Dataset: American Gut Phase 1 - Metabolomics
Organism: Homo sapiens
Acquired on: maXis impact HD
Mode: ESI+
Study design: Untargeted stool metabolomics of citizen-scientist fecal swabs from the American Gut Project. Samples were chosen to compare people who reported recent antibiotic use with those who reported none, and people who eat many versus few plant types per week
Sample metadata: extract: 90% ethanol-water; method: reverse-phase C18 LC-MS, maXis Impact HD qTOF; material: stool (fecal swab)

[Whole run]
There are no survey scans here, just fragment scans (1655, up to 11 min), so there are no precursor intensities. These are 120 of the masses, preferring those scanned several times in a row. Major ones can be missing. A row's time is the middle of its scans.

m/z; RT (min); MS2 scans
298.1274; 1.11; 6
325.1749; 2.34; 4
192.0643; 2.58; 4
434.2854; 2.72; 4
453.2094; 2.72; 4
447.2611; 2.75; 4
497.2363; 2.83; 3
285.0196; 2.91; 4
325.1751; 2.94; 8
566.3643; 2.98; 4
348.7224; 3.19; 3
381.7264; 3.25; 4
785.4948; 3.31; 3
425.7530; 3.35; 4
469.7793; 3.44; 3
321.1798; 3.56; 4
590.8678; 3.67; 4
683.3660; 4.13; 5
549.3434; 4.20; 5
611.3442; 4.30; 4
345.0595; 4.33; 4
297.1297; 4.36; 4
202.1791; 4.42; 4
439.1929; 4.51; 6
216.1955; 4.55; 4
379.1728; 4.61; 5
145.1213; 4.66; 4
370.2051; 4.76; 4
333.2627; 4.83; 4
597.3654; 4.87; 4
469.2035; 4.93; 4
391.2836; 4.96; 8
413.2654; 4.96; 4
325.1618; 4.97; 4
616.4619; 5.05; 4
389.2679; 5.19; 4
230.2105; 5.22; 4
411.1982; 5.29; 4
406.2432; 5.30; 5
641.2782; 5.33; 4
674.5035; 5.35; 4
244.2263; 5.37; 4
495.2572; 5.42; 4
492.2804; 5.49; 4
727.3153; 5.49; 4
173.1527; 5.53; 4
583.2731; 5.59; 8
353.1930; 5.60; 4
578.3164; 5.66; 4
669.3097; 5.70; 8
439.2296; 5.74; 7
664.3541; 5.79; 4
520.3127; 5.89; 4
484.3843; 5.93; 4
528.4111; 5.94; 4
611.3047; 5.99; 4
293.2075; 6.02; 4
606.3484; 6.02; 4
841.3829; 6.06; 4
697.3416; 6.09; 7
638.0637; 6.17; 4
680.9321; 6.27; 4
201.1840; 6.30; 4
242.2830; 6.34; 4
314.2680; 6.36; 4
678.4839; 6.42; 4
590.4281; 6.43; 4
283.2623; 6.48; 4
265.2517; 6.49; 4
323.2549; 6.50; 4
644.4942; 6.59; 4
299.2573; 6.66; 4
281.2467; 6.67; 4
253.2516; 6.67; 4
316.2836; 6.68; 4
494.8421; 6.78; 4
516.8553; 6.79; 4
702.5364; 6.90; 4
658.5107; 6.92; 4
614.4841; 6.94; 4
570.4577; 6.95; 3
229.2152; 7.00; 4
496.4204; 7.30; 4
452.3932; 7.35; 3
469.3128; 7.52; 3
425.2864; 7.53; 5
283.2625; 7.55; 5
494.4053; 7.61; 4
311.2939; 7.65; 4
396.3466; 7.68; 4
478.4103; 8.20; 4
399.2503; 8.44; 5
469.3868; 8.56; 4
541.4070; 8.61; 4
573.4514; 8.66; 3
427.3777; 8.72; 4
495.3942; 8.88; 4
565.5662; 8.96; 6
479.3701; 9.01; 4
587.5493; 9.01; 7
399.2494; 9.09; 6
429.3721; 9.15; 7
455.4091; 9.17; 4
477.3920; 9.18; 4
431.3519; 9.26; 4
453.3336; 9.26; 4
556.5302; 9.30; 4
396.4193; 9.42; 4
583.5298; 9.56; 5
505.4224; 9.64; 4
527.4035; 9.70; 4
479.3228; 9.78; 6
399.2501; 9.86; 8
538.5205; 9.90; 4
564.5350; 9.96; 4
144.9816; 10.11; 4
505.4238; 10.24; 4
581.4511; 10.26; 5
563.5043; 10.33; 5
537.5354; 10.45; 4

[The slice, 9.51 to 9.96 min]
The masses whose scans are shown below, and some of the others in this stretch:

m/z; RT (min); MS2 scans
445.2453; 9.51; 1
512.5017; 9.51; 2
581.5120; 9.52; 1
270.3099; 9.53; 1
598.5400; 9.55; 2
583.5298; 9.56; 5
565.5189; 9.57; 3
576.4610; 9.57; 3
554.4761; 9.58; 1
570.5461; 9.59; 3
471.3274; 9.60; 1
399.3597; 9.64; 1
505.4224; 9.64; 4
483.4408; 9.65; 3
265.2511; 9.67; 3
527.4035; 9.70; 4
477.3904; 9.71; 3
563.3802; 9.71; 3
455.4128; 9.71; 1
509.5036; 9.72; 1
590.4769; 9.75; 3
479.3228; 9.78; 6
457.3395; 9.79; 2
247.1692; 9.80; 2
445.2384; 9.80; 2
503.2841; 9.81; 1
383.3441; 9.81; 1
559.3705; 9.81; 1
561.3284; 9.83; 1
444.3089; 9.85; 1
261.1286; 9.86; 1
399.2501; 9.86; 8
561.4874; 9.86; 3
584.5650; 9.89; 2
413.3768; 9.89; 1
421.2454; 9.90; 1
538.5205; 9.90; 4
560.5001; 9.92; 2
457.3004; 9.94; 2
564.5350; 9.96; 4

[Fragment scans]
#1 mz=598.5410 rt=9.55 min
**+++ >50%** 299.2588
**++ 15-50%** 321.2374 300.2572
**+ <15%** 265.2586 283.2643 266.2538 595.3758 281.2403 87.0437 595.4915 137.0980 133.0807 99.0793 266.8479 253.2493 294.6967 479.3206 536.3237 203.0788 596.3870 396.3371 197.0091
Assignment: Ion formula probably C36H72NO5+. Confidence 0.83.

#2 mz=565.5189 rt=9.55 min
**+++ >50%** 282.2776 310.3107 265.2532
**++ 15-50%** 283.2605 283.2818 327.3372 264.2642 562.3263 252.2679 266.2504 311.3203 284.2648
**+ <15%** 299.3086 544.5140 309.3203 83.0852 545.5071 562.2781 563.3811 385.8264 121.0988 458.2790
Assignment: Ion formula probably C36H69O4+. Some main peaks are unassigned, so the spectrum may be mixed.

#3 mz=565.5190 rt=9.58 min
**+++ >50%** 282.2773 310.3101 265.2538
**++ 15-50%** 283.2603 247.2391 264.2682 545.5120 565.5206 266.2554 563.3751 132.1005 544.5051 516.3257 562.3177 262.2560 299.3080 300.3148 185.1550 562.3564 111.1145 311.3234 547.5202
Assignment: Ion formula probably C36H69O4+. Some main peaks are unassigned, so the spectrum may be mixed.

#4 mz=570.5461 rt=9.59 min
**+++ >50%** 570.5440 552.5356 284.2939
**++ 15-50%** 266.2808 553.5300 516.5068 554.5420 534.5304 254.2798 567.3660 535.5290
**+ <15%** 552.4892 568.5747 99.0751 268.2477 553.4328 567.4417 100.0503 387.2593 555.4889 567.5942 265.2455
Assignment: Losses from the precursor: H2O to 552.5356. The ion is C35H72NO4+.

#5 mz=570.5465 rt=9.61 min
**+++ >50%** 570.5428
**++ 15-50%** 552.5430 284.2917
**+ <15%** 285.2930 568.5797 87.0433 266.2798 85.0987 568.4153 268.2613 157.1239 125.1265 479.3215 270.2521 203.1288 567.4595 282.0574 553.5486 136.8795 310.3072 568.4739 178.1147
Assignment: The ion is C35H72NO4+. A better scan would help confirm this.

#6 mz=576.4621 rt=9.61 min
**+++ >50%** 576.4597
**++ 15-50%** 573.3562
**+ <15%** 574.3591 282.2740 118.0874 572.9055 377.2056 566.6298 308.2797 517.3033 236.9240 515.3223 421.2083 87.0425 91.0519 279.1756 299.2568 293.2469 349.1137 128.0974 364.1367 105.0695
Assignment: Ion formula probably C33H63NNaO5+. Another ion of the same compound would help confirm this.

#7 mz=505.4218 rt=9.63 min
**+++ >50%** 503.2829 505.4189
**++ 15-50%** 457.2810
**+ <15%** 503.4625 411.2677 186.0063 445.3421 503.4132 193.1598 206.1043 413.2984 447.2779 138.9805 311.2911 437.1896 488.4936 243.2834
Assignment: The ion is C30H58NaO4+. Another ion of the same compound would help confirm this. Some main peaks are unassigned, so the spectrum may be mixed.

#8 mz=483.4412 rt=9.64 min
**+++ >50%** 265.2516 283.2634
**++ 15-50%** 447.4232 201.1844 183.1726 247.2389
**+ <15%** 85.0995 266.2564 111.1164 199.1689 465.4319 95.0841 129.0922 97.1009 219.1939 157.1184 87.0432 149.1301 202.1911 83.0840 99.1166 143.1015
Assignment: Fragment formulas: 283.2634 C18H35O2+, 265.2516 C18H33O+, 201.1844 C12H25O2+, 183.1726 C12H23O+. [M+H]+ of C30H58O4; a weak lead is 12-dodecanoyloxyoctadecanoic acid, CCCCCCCCCCCC(=O)OC(CCCCCC)CCCCCCCCCCC(=O)O or something close to it. Confidence 0.52.
Chance of each structure for C30H58O4 [M+H]+: 10% FAHFA 30:0, CCCCCCCCCCCC(=O)OC(CCCCCCCCC)CCCCCCCC(=O)O; 10% 12-dodecanoyloxyoctadecanoic acid, CCCCCCCCCCCC(=O)OC(CCCCCC)CCCCCCCCCCC(=O)O; 4% 10-dodecanoyloxyoctadecanoic acid, CCCCCCCCCCCC(=O)OC(CCCCCCCC)CCCCCCCCC(=O)O; 76% other

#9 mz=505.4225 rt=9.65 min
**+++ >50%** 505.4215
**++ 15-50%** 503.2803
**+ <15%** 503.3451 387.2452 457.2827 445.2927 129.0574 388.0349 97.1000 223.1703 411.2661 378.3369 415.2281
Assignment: Appears at about the same time as scan 8, and the two masses fit one molecule, C30H58O4, as [M+H]+ there and [M+Na]+ here. That would make the ion C30H58NaO4+.

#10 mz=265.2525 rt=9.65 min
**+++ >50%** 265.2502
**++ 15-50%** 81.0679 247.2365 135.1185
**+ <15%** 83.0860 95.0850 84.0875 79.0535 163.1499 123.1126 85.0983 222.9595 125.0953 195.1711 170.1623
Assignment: Fragments: 95.0850 C7H11+, 83.0860 C6H11+, 79.0535 C6H7+. The ion is C18H33O+.

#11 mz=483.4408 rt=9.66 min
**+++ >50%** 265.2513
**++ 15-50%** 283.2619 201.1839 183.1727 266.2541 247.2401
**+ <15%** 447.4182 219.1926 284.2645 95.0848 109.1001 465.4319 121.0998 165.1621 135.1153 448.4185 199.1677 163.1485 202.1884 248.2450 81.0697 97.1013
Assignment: Losses from the precursor: 2 H2O to 447.4182. [M+H]+ of C30H58O4; a weak lead is 12-dodecanoyloxyoctadecanoic acid, CCCCCCCCCCCC(=O)OC(CCCCCC)CCCCCCCCCCC(=O)O or something close to it. Confidence 0.52. Class: Fatty Acyls.
Chance of each structure for C30H58O4 [M+H]+: 10% FAHFA 30:0, CCCCCCCCCCCC(=O)OC(CCCCCCCCC)CCCCCCCC(=O)O; 10% 12-dodecanoyloxyoctadecanoic acid, CCCCCCCCCCCC(=O)OC(CCCCCC)CCCCCCCCCCC(=O)O; 4% 10-dodecanoyloxyoctadecanoic acid, CCCCCCCCCCCC(=O)OC(CCCCCCCC)CCCCCCCCC(=O)O; 76% other

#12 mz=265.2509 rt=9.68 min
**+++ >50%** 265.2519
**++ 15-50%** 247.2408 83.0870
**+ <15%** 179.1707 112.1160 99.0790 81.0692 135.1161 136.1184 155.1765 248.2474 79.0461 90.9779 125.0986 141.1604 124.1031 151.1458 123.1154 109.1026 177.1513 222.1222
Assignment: The ion is C18H33O+. A better scan would help confirm this.

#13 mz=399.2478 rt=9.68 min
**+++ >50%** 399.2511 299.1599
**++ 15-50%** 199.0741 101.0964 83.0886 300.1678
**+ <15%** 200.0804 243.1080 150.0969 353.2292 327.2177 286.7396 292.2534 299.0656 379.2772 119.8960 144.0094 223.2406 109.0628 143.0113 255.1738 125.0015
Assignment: [M+H]+ of C18H39O7P, probably Tri(butoxyethyl)phosphate, CCCCOCCOP(=O)(OCCOCCCC)OCCOCCCC. Confidence 0.83. Class: Organic phosphoric acids and derivatives. A better scan would help confirm this.
Chance of each structure for C18H39O7P [M+H]+: 83% Tri(butoxyethyl)phosphate, CCCCOCCOP(=O)(OCCOCCCC)OCCOCCCC; 3% tris[2-(2-methylpropoxy)ethyl] phosphate, CC(C)COCCOP(=O)(OCCOCC(C)C)OCCOCC(C)C; 14% other

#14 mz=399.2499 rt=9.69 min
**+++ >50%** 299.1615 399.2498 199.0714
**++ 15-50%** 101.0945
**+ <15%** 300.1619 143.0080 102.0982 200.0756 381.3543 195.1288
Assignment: [M+H]+ of C18H39O7P, probably Tri(butoxyethyl)phosphate, CCCCOCCOP(=O)(OCCOCCCC)OCCOCCCC. Confidence 0.89. Class: Organic phosphoric acids and derivatives. A better scan would help confirm this.
Chance of each structure for C18H39O7P [M+H]+: 89% Tri(butoxyethyl)phosphate, CCCCOCCOP(=O)(OCCOCCCC)OCCOCCCC; 11% other

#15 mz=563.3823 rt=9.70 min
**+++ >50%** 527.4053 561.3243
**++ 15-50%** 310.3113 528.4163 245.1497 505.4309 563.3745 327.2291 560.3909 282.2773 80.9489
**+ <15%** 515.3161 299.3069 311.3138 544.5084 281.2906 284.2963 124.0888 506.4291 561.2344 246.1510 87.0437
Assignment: Losses from the precursor: HCl to 527.4053. Fragments with one fitting formula: 87.0437 C4H7O2+.

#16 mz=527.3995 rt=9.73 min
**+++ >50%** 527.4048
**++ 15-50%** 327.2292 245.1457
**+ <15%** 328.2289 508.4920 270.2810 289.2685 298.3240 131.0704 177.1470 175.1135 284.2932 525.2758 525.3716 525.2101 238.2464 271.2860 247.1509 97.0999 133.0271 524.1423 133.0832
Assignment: Elutes with scan 8, and together they fit one molecule, C30H58O4, as [M+H]+ there and [M+2Na-H]+ here. Going by this scan only: Fragments with one fitting formula: 131.0704 C6H11O3+, 97.0999 C7H13+.

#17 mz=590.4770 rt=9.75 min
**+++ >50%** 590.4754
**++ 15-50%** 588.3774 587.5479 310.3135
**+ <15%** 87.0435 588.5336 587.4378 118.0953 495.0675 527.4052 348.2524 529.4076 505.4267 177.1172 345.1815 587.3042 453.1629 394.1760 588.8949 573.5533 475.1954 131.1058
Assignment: Ion formula probably C34H65NNaO5+. Another ion of the same compound would help confirm this.

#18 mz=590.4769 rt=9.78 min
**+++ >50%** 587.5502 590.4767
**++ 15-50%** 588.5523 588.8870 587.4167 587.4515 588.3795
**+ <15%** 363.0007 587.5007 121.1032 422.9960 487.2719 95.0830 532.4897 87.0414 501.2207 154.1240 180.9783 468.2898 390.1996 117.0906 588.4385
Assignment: Ion formula probably C34H65NNaO5+. Another ion of the same compound would help confirm this. Some main peaks are unassigned, so the spectrum may be mixed.

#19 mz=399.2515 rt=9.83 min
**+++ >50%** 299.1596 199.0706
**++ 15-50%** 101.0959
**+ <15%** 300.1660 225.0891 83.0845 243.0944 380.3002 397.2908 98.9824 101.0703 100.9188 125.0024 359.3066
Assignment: Fragments with one fitting formula: 101.0959 C6H13O+, 83.0845 C6H11+.

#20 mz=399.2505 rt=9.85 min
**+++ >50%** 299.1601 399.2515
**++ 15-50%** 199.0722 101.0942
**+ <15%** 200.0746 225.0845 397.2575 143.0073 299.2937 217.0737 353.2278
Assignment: [M+H]+ of C18H39O7P, probably Tri(butoxyethyl)phosphate, CCCCOCCOP(=O)(OCCOCCCC)OCCOCCCC. Confidence 0.89. Class: Organic phosphoric acids and derivatives. A better scan would help confirm this.
Chance of each structure for C18H39O7P [M+H]+: 89% Tri(butoxyethyl)phosphate, CCCCOCCOP(=O)(OCCOCCCC)OCCOCCCC; 11% other

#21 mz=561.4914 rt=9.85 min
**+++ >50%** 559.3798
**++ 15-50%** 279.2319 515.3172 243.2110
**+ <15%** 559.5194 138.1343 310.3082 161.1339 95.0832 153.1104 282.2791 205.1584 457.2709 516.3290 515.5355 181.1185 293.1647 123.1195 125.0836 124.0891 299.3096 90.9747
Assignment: Ion formula probably C36H65O4+. A better scan would help confirm this.

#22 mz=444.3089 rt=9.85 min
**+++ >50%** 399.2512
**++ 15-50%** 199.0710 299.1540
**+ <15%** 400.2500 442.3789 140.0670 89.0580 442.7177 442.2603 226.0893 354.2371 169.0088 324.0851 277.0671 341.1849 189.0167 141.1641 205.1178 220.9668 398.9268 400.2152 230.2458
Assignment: Losses from the precursor: C2H7N to 399.2512. Fragments with one fitting formula: 141.1641 C10H21+.

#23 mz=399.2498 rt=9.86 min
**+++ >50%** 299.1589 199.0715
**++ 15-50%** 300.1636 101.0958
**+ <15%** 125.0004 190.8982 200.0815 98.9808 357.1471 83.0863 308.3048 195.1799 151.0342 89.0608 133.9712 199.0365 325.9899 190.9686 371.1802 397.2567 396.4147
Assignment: [M+H]+ of C18H39O7P, probably Tri(butoxyethyl)phosphate, CCCCOCCOP(=O)(OCCOCCCC)OCCOCCCC. A better scan would help confirm this. Confidence 0.85.
Chance of each structure for C18H39O7P [M+H]+: 85% Tri(butoxyethyl)phosphate, CCCCOCCOP(=O)(OCCOCCCC)OCCOCCCC; 3% tris[2-(2-methylpropoxy)ethyl] phosphate, CC(C)COCCOP(=O)(OCCOCC(C)C)OCCOCC(C)C; 12% other

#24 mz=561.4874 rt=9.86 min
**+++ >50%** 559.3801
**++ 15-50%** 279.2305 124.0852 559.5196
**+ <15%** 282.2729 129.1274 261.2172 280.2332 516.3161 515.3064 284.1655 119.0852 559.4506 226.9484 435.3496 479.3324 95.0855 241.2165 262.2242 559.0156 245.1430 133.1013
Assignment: Ion formula probably C36H65O4+.

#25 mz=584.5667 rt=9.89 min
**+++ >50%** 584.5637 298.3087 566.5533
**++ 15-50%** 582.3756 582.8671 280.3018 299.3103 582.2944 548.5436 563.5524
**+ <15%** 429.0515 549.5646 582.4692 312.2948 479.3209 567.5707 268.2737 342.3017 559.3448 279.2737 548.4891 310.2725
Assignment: Losses from the precursor: H2O to 566.5533, 2 H2O to 548.5436.

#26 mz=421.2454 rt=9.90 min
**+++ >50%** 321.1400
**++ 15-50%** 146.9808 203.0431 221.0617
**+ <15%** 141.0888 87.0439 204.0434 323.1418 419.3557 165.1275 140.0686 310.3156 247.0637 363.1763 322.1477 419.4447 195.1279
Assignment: Fragments with one fitting formula: 165.1275 C11H17O+, 87.0439 C4H7O2+.

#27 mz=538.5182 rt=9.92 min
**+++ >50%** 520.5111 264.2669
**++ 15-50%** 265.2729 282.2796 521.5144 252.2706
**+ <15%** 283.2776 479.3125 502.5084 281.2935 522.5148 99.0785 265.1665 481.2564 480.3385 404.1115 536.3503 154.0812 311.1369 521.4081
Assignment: Fragments are those of a ceramide. Mass fits Cer 18:1;O2/16:0, C34H67NO3, as [M+H]+.

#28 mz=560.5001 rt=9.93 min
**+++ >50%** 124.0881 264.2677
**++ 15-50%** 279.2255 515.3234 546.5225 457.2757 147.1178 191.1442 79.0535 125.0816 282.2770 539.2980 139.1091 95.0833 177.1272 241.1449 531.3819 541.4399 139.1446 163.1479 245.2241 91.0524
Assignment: Appears at about the same time as scan 27, and the two masses fit one molecule, C34H67NO3, as [M+H]+ there and [M+Na]+ here. From this scan alone: The ion is C36H66NO3+. A better scan would help confirm this.

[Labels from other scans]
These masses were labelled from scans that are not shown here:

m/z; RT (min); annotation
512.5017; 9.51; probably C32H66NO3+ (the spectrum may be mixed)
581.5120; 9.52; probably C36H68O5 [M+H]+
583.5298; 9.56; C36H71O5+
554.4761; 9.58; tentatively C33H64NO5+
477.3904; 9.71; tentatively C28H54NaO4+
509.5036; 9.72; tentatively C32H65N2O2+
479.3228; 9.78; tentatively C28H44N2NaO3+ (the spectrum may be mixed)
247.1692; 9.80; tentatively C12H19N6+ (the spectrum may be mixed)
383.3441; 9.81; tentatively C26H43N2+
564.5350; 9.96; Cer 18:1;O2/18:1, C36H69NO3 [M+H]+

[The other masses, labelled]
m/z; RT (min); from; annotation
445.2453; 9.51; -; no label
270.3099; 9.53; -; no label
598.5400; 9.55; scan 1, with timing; probably [M+NH4]+ of the molecule that gives 581.5120 (C36H68O5)
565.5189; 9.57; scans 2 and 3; tentatively C36H69O4+ (the spectrum may be mixed)
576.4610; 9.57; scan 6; tentatively C33H63NNaO5+
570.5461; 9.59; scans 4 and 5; probably C35H72NO4+
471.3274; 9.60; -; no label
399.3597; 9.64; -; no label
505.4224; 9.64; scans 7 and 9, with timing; probably [M+Na]+ of the molecule that gives 483.4408 (tentatively 12-dodecanoyloxyoctadecanoic acid or an isomer)
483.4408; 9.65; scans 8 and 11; tentatively 12-dodecanoyloxyoctadecanoic acid or an isomer, C30H58O4 [M+H]+
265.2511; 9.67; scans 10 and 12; probably C18H33O+
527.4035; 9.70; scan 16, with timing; probably [M+2Na-H]+ of the molecule that gives 483.4408 (tentatively 12-dodecanoyloxyoctadecanoic acid or an isomer)
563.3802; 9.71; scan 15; no label
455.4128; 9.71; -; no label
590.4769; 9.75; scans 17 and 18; tentatively C34H65NNaO5+
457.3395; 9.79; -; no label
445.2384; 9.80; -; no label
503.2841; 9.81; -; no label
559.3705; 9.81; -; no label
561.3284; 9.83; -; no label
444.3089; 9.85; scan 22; no label
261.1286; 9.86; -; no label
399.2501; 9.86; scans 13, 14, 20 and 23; likely Tri(butoxyethyl)phosphate, C18H39O7P [M+H]+, usually a lab contaminant
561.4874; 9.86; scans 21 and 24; tentatively C36H65O4+
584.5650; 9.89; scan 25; no label
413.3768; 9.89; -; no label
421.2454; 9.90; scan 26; no label
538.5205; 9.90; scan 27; Cer 18:1;O2/16:0, C34H67NO3 [M+H]+
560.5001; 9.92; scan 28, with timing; probably C36H66NO3+, though it may just be [M+Na]+ of the molecule that gives 538.5205 (Cer 18:1;O2/16:0)
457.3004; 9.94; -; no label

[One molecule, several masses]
- At 9.52 min, 2 masses probably come from one molecule, C36H68O5: 581.5120 [M+H]+ and 598.5400 [M+NH4]+.
- At 9.65 min, 3 masses probably come from one molecule, tentatively 12-dodecanoyloxyoctadecanoic acid or an isomer (C30H58O4): 483.4408 [M+H]+, 505.4224 [M+Na]+ and 527.4035 [M+2Na-H]+.